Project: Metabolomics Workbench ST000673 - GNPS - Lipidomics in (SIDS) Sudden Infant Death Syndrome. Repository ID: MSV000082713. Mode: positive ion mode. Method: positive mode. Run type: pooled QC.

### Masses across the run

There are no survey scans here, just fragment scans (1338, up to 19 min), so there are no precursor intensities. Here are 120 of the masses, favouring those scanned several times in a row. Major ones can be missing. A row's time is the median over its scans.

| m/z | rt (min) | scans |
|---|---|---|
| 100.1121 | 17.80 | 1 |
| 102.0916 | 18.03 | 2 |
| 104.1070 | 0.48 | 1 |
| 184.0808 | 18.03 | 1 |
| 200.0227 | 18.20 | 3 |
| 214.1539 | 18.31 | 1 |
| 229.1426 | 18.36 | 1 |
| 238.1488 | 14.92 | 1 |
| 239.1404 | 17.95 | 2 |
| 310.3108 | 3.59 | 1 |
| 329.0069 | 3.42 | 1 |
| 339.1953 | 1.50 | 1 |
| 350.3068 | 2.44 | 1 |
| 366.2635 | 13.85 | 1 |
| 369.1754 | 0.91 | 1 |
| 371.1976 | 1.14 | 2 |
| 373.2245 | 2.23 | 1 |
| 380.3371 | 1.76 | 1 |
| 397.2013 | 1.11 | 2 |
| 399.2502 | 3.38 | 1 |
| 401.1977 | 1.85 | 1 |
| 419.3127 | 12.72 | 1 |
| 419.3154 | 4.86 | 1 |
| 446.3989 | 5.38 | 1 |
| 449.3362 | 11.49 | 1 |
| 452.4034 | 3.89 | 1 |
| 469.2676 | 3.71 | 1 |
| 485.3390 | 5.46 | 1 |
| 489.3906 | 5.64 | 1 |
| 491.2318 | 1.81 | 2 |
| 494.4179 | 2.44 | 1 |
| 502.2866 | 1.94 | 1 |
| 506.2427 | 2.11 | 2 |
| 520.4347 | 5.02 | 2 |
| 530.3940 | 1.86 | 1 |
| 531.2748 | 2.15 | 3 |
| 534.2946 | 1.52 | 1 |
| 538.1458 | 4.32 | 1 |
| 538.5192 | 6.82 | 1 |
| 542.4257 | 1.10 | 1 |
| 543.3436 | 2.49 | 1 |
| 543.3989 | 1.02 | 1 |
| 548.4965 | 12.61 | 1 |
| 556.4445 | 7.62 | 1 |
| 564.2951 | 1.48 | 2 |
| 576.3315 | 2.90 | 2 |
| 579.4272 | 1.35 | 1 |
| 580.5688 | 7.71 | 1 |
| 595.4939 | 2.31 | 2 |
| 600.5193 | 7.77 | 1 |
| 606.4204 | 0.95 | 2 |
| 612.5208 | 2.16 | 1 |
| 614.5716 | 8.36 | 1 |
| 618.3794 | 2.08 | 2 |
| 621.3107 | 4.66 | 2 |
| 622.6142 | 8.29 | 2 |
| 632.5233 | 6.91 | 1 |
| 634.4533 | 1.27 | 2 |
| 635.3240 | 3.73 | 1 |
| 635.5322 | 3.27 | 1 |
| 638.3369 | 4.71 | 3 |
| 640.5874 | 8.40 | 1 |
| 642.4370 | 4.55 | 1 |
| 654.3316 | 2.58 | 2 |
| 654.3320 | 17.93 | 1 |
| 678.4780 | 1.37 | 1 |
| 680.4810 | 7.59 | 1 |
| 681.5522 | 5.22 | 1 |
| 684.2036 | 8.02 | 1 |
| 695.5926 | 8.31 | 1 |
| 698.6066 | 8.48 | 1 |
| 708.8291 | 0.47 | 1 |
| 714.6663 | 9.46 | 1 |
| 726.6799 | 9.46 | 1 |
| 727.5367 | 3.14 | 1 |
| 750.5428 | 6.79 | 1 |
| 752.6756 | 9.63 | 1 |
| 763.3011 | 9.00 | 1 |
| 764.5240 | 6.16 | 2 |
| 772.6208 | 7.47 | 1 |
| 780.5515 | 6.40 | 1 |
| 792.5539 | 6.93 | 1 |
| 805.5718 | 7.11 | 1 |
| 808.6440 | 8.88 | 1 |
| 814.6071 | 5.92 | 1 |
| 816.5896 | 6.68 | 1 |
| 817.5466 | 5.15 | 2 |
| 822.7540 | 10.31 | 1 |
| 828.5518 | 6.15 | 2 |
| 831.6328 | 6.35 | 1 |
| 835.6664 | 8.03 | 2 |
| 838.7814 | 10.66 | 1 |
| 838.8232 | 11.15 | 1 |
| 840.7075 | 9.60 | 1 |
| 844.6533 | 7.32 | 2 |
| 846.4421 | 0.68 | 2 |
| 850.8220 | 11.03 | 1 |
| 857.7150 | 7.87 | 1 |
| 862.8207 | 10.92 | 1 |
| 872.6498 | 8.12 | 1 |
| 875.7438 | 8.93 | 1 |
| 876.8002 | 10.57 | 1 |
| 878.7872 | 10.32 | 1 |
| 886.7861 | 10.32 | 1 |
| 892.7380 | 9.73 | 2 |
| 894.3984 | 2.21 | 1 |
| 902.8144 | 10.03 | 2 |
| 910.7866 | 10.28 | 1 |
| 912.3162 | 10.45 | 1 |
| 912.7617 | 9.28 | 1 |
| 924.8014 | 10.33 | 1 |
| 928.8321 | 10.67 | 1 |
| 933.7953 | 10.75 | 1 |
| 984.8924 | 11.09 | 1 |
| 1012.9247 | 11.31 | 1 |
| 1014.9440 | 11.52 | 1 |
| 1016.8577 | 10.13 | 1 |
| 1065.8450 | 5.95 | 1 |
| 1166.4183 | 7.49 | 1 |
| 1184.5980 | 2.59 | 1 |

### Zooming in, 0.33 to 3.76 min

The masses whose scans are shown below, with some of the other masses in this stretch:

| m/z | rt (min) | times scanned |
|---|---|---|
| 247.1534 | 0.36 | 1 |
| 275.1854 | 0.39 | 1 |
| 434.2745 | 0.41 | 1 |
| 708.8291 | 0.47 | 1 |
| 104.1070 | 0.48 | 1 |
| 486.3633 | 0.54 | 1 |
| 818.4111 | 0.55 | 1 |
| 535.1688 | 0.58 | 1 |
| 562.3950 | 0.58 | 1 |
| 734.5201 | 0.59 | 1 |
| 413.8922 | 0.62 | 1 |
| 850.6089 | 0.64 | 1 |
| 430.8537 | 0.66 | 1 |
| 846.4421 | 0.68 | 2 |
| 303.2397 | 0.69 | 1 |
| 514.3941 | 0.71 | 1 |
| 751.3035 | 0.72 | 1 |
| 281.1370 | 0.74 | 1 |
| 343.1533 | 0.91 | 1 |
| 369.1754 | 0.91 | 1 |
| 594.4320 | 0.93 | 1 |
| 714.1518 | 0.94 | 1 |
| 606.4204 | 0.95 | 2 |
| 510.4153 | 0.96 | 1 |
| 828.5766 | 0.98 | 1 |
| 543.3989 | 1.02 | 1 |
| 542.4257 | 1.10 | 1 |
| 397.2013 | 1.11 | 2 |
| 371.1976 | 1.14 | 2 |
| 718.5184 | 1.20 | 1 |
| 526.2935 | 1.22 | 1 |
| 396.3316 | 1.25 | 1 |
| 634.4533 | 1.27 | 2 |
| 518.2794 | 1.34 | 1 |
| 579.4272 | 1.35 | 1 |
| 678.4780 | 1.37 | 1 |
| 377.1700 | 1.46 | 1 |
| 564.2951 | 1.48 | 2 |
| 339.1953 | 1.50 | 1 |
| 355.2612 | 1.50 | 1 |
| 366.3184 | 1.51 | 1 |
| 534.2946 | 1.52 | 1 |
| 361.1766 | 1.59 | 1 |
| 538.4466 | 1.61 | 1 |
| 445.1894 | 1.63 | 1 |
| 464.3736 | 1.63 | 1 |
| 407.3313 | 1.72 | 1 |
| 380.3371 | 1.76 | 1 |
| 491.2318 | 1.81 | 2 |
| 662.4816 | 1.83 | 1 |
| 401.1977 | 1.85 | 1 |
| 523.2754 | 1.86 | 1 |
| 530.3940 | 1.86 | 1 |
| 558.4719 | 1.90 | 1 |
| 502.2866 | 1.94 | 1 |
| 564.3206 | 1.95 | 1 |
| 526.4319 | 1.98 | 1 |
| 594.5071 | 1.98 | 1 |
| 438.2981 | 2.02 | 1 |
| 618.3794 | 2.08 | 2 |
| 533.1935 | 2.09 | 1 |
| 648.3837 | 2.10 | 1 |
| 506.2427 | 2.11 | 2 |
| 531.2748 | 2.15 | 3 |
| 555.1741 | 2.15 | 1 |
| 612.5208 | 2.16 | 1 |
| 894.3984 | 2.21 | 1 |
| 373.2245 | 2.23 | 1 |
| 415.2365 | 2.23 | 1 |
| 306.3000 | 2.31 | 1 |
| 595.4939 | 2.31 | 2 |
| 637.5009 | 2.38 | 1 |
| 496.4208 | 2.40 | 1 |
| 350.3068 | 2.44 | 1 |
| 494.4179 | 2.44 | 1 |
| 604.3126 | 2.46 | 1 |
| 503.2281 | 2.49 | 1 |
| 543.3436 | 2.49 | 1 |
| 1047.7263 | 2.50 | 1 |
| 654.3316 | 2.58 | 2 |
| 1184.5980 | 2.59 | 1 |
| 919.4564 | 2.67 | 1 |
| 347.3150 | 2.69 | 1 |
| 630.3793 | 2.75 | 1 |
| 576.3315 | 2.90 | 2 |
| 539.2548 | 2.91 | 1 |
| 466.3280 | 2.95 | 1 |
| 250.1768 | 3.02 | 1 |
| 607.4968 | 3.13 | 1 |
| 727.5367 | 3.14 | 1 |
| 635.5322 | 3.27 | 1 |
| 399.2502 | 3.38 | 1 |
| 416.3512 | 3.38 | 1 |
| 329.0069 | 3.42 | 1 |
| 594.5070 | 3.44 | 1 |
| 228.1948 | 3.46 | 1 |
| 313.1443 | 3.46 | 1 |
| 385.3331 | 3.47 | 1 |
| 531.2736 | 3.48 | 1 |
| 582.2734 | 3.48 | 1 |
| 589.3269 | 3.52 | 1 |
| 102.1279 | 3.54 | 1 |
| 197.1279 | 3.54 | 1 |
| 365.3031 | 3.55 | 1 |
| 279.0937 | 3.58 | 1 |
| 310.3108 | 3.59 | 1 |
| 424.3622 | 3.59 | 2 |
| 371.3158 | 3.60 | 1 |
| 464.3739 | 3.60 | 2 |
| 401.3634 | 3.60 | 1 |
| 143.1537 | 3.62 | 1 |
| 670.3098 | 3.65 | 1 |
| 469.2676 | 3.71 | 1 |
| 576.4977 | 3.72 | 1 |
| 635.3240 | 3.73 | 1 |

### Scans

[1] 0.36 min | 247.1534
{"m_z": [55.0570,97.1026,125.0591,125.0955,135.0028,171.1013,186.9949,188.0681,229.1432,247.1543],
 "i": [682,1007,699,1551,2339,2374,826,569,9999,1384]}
Likely formula C12H22O5 ([M+H]+, ion C12H23O5+).
Structure candidates for C12H22O5 [M+H]+, most likely first: 9-(3-hydroxypropoxy)-9-oxononanoic acid, O=C(O)CCCCCCCC(=O)OCCCO (40%) | 9-(2-hydroxypropoxy)-9-oxononanoic acid, CC(O)COC(=O)CCCCCCCC(=O)O (10%) | 9-(2-methoxyethoxy)-9-oxononanoic acid, COCCOC(=O)CCCCCCCC(=O)O (3%) | none of these (47%)
Peaks: 125.0591 C7H9O2+ | 125.0955 C8H13O+ | 171.1013 C9H15O3+ (C3H8O2 lost) | 229.1432 C12H21O4+ (H2O lost) | 247.1543 C12H23O5+ precursor

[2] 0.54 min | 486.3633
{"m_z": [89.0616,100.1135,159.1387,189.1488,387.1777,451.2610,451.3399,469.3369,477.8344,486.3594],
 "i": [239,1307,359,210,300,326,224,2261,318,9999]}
Losses from the precursor: NH3 to 469.3369. Low-mass fragments fit 159.1387 C9H19O2+.

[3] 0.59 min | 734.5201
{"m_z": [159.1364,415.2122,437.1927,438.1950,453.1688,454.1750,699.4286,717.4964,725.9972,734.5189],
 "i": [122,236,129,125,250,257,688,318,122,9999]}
Losses from the precursor: NH3 to 717.4964.

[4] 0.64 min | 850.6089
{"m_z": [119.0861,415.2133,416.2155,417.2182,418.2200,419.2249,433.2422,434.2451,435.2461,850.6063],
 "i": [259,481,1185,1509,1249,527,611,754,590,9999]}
Low-mass fragments fit 119.0861 C9H11+.

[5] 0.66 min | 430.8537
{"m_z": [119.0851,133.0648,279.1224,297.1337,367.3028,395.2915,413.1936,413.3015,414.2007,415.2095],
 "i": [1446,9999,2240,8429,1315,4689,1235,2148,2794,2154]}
Low-mass fragments fit 119.0851 C9H11+.

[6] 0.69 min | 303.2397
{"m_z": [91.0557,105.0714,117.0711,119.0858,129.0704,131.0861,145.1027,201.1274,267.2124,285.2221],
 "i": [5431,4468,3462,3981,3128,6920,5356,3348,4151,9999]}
Unassigned.

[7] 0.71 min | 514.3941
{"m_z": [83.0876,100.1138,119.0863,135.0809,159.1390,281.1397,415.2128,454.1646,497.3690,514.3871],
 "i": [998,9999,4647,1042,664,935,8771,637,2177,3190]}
Losses from the precursor: NH3 to 497.3690. Low-mass fragments fit 159.1390 C9H19O2+, 135.0809 C9H11O+, 119.0863 C9H11+.

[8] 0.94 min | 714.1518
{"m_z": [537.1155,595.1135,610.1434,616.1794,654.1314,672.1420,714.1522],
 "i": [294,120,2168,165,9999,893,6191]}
The ion is best explained as C19H41NO23PS+.
Peaks: 610.1434 C16H37NO19PS+ | 654.1314 C17H37NO21PS+ (C2H4O2 lost) | 672.1420 C17H39NO22PS+ (C2H2O lost) | 714.1522 C19H41NO23PS+ precursor

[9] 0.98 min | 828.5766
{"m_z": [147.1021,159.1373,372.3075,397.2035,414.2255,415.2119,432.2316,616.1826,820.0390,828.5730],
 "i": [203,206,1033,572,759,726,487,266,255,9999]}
Low-mass fragments fit 147.1021 C7H15O3+.

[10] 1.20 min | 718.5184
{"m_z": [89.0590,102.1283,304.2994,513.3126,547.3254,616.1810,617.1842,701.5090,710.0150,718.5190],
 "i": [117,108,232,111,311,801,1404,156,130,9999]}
Low-mass fragments fit 102.1283 C6H16N+, 89.0590 C4H9O2+.

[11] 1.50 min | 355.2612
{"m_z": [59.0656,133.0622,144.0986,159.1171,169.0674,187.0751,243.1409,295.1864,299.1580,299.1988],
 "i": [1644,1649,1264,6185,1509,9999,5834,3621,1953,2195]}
Losses from the precursor: C4H8 to 299.1988. Low-mass fragments fit 159.1171 C12H15+.

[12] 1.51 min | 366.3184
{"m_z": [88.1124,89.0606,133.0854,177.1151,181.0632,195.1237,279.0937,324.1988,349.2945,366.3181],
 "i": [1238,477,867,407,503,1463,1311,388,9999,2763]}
[M+NH4]+ of C19H40O5; a weak lead is 2-[2-[2-(2-undecoxyethoxy)ethoxy]ethoxy]ethanol, CCCCCCCCCCCOCCOCCOCCOCCO or something close to it. Likely class: Organooxygen compounds.
Peaks: 195.1237 C8H19O5+ | 349.2945 C19H41O5+ (NH3 lost) | 366.3181 C19H44NO5+ precursor

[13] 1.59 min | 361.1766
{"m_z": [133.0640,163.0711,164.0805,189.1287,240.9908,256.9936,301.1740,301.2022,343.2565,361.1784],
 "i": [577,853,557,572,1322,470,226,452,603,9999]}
Ion formula C22H26NaO3+; adduct and structure open. This ion alone may not settle the call.

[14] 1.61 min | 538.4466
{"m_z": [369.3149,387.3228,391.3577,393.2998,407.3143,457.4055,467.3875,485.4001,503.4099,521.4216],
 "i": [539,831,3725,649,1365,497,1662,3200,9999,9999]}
Likely formula C32H56O5 ([M+NH4]+, ion C32H60NO5+).
Peaks: 391.3577 C26H47O2+ | 393.2998 C24H41O4+ | 407.3143 C25H43O4+ | 457.4055 C31H53O2+ | 467.3875 C32H51O2+ | 485.4001 C32H53O3+ (2 H2O + NH3 lost) | 503.4099 C32H55O4+ (H2O + NH3 lost) | 521.4216 C32H57O5+ (NH3 lost)

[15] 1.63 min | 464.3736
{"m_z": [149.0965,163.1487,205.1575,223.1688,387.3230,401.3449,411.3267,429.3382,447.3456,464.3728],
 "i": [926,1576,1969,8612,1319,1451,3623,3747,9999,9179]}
Ion formula probably C28H50NO4+.
Peaks: 149.0965 C10H13O+ | 163.1487 C12H19+ | 223.1688 C14H23O2+ | 411.3267 C28H43O2+ (2 H2O + NH3 lost) | 429.3382 C28H45O3+ (H2O + NH3 lost) | 447.3456 C28H47O4+ (NH3 lost) | 464.3728 C28H50NO4+ precursor

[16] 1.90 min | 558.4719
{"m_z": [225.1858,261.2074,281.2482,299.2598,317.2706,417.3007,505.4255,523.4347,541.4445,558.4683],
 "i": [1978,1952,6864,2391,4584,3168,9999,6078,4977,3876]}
Ion formula probably C32H64NO6+.
Peaks: 225.1858 C14H25O2+ | 261.2074 C14H29O4+ | 281.2482 C18H33O2+ | 299.2598 C18H35O3+ | 317.2706 C18H37O4+ | 505.4255 C32H57O4+ (2 H2O + NH3 lost) | 523.4347 C32H59O5+ (H2O + NH3 lost) | 541.4445 C32H61O6+ (NH3 lost) | 558.4683 C32H64NO6+ precursor

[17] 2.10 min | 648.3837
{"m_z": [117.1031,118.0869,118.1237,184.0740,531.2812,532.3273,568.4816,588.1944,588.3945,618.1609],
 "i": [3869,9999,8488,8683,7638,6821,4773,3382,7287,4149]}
Low-mass fragments fit 118.1237 C6H16NO+, 118.0869 C5H12NO2+, 117.1031 C5H13N2O+.

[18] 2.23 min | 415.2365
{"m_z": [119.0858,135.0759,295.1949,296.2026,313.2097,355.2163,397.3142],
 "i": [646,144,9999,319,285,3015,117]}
Losses from the precursor: C2H4O2 to 355.2163. Low-mass fragments fit 119.0858 C9H11+. Formula candidates: C19H35N4O4S+ 0.09.

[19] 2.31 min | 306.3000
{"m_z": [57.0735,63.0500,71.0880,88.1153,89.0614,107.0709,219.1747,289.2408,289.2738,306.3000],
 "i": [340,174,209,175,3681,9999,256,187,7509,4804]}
Likely formula C17H36O3 ([M+NH4]+, ion C17H40NO3+). Likely class: Organooxygen compounds.
Structure candidates for C17H36O3 [M+NH4]+, most likely first: 2-(2-tridecoxyethoxy)ethanol, CCCCCCCCCCCCCOCCOCCO (44%) | 2-[2-(11-methyldodecoxy)ethoxy]ethanol, CC(C)CCCCCCCCCCOCCOCCO (3%) | none of these (53%)
Peaks: 107.0709 C4H11O3+ | 289.2738 C17H37O3+ (NH3 lost) | 306.3000 C17H40NO3+ precursor

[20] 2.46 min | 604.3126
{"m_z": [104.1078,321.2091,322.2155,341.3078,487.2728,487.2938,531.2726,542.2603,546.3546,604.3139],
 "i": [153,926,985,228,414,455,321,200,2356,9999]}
Low-mass fragments fit 104.1078 C5H14NO+.

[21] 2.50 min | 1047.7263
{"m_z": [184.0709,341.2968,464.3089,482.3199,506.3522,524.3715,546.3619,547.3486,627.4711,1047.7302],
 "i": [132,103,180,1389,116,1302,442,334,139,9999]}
Ion formula C52H109N2O14P2+; adduct and structure open.

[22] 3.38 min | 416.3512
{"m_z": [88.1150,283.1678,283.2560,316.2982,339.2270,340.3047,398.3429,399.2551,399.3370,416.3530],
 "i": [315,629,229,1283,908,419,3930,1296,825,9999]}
Ion formula C27H46NO2+; adduct and structure open.

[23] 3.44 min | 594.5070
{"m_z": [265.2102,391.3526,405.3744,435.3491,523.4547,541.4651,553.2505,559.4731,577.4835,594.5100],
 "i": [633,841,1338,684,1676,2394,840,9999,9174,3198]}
Likely formula C36H64O5 ([M+NH4]+, ion C36H68NO5+).
Peaks: 405.3744 C27H49O2+ | 435.3491 C27H47O4+ | 523.4547 C36H59O2+ | 541.4651 C36H61O3+ (2 H2O + NH3 lost) | 559.4731 C36H63O4+ (H2O + NH3 lost) | 577.4835 C36H65O5+ (NH3 lost) | 594.5100 C36H68NO5+ precursor

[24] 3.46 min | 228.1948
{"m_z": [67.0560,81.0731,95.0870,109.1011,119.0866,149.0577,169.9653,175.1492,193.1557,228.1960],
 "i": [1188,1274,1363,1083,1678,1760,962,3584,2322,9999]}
Ion formula probably C13H26NO2+. A better scan would help confirm this.

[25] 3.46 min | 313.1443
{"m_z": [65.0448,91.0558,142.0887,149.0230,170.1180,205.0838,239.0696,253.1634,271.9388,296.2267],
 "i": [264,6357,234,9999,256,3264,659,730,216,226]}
Likely Benzyl butyl phthalate, CCCCOC(=O)c1ccccc1C(=O)OCc1ccccc1 or a close isomer (C19H20O4, [M+H]+). Likely class: Benzene and substituted derivatives. A better scan would help confirm this.
Peaks: 149.0230 C8H5O3+ | 239.0696 C15H11O3+ (C4H10O lost)

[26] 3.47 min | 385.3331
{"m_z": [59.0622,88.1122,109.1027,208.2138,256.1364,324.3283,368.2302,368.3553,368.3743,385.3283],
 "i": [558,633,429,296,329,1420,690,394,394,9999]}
Low-mass fragments fit 88.1122 C5H14N+.

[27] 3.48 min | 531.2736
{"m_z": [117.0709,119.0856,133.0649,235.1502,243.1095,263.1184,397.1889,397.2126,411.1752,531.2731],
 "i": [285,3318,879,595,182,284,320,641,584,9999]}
Ion formula probably C33H39O6+. This ion alone may not settle the call.
Peaks: 117.0709 C9H9+ | 119.0856 C9H11+ | 133.0649 C9H9O+ | 531.2731 C33H39O6+ precursor

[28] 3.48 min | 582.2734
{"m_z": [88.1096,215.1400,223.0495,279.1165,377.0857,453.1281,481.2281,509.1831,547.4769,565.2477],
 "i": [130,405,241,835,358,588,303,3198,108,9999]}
Ion formula probably C29H46NO7P2+.
Peaks: 565.2477 C29H43O7P2+ (NH3 lost)

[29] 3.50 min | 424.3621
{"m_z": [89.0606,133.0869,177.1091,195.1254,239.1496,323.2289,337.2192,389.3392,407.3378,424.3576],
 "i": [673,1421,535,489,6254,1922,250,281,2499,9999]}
Losses from the precursor: NH3 to 407.3378. Low-mass fragments fit 133.0869 C6H13O3+, 89.0606 C4H9O2+. Often a marker: 133.0869 (polyethylene glycol unit); isomers are possible.

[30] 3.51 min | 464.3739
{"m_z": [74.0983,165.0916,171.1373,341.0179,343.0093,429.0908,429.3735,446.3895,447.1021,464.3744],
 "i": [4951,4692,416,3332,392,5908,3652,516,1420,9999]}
Ion formula probably C28H50NO4+. A better scan would help confirm this. Much of the strong signal is not assigned to this ion.

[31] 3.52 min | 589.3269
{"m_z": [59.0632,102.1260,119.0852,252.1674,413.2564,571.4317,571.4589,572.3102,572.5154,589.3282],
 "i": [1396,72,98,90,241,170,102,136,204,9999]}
Ion formula probably C35H45N2O6+. This ion alone may not settle the call.

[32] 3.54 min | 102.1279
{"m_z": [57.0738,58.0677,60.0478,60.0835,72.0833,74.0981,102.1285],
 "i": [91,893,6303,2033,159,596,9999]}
Ion formula probably C6H16N+.

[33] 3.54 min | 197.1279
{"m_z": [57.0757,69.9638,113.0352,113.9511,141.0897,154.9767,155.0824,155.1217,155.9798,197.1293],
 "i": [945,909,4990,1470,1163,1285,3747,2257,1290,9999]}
Ion formula probably C10H17N2O2+. A better scan would help confirm this.

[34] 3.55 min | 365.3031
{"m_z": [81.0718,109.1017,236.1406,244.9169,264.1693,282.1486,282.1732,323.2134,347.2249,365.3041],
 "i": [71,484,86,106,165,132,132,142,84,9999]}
Ion formula probably C21H42NaO3+. This ion alone may not settle the call.

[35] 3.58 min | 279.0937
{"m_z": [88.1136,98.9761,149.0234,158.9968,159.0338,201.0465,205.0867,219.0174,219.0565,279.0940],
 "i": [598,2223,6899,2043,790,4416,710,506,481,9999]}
Ion formula C18H16OP+; adduct and structure open.

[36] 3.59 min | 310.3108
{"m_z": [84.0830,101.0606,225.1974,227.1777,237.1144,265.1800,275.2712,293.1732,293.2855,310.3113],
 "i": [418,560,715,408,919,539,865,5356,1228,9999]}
Ion formula probably C20H40NO+.

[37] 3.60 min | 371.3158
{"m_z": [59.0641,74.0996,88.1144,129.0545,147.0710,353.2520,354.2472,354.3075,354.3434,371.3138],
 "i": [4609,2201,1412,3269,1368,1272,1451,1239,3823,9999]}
No confident match or formula.

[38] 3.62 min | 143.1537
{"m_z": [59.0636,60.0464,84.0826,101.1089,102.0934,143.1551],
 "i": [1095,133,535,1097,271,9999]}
Ion formula probably C8H19N2+. This spectrum alone may not be enough to confirm it.

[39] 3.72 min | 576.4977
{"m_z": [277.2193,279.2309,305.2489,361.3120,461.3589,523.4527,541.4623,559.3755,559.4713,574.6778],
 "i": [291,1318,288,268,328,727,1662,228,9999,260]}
Likely formula C36H62O4 ([M+NH4]+, ion C36H66NO4+).
Peaks: 279.2309 C18H31O2+ | 523.4527 C36H59O2+ (2 H2O + NH3 lost) | 541.4623 C36H61O3+ (H2O + NH3 lost) | 559.4713 C36H63O4+ (NH3 lost)

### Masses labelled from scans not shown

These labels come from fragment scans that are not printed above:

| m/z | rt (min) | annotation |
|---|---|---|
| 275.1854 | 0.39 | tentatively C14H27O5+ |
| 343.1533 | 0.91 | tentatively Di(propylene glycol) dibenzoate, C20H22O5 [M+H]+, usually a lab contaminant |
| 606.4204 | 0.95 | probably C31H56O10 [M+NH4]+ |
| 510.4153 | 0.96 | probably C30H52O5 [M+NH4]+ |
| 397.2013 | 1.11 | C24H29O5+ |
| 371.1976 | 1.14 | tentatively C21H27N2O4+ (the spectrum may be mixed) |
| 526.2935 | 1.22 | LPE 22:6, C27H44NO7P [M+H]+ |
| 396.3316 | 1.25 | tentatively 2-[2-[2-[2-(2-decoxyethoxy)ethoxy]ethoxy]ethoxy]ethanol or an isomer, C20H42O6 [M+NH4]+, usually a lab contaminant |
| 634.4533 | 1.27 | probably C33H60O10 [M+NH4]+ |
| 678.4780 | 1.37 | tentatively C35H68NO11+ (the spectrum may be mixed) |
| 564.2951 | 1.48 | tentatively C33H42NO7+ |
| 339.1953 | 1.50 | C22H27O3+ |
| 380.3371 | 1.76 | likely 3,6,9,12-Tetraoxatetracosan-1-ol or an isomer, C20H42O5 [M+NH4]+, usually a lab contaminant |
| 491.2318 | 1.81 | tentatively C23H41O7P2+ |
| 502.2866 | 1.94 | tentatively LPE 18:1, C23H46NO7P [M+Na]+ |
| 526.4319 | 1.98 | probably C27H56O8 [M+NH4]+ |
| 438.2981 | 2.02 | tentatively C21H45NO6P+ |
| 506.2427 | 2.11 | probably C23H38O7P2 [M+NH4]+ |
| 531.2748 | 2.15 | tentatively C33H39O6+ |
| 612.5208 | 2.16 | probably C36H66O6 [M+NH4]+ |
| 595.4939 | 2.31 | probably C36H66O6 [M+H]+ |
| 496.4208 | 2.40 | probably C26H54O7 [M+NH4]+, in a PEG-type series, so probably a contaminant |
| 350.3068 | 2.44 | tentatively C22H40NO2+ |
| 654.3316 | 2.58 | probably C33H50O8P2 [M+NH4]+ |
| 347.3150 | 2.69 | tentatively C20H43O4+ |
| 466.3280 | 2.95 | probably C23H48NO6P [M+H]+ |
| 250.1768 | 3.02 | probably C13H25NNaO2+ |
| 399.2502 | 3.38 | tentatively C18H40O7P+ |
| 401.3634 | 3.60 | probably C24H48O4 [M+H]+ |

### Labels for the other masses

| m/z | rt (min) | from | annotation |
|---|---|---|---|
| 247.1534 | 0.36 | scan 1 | probably C12H22O5 [M+H]+ |
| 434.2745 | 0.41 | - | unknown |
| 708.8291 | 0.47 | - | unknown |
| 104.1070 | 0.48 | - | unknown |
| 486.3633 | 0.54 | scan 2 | unknown |
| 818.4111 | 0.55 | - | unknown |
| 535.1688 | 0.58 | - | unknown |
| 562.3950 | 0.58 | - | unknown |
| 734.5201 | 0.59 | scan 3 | unknown |
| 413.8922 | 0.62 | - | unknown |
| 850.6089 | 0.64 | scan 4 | unknown |
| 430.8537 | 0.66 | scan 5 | unknown |
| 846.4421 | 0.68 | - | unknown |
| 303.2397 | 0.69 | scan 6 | unknown |
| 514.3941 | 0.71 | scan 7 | unknown |
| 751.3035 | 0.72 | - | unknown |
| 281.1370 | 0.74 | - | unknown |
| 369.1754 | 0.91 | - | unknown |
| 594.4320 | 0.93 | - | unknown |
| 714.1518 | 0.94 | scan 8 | C19H41NO23PS+ |
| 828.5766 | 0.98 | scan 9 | unknown |
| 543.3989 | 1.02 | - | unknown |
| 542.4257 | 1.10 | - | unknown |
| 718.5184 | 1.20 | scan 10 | unknown |
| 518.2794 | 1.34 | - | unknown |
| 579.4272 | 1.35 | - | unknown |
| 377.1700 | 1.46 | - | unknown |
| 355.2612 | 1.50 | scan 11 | unknown |
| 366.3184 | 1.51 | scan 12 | tentatively 2-[2-[2-(2-undecoxyethoxy)ethoxy]ethoxy]ethanol or an isomer, C19H40O5 [M+NH4]+, usually a lab contaminant |
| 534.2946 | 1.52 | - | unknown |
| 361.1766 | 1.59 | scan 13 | probably C22H26NaO3+ |
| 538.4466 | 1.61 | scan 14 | probably C32H56O5 [M+NH4]+ |
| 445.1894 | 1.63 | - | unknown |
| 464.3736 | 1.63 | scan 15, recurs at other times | tentatively C28H50NO4+ (perhaps background, or a peak's tail) |
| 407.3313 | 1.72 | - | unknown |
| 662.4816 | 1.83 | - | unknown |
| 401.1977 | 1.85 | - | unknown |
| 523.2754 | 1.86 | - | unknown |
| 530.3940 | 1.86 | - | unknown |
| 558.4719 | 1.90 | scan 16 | tentatively C32H64NO6+ |
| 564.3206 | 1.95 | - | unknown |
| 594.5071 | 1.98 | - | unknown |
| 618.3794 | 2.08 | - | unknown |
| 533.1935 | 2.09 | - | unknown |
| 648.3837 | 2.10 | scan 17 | unknown |
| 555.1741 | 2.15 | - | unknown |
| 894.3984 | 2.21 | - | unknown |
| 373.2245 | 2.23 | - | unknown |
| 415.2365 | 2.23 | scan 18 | unknown |
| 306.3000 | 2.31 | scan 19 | probably C17H36O3 [M+NH4]+ |
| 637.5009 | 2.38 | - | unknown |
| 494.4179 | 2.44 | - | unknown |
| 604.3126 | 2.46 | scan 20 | unknown |
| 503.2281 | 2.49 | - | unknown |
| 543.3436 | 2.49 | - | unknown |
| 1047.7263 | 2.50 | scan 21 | probably C52H109N2O14P2+ |
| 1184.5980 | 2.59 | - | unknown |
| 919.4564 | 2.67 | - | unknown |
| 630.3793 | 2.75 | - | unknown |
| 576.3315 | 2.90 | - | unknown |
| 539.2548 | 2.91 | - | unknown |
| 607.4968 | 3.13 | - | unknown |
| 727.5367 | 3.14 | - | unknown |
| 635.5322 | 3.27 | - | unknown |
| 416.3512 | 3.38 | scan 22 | probably C27H46NO2+ |
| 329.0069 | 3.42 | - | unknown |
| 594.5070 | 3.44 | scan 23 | probably C36H64O5 [M+NH4]+ |
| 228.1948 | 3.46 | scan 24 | tentatively C13H26NO2+ |
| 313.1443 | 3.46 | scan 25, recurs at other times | likely Benzyl butyl phthalate or an isomer, C19H20O4 [M+H]+, usually a lab contaminant (perhaps background, or a peak's tail) |
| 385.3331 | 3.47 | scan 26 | unknown |
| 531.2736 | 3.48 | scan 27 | tentatively C33H39O6+ |
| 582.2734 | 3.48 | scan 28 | tentatively C29H46NO7P2+ |
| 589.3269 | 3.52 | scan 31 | tentatively C35H45N2O6+ |
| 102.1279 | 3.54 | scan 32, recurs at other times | tentatively C6H16N+ (perhaps background, or a peak's tail) |
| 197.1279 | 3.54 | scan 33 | tentatively C10H17N2O2+ |
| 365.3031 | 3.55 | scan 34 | tentatively C21H42NaO3+ |
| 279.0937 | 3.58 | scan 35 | probably C18H16OP+ |
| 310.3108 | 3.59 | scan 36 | tentatively C20H40NO+ |
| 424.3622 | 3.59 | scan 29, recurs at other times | unknown (perhaps background, or a peak's tail) |
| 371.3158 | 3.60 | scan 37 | unknown |
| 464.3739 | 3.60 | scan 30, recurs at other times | tentatively C28H50NO4+ (the spectrum may be mixed) (perhaps background, or a peak's tail) |
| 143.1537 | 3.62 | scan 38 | tentatively C8H19N2+ |
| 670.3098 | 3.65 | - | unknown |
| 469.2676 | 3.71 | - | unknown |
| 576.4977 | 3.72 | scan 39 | probably C36H62O4 [M+NH4]+ |
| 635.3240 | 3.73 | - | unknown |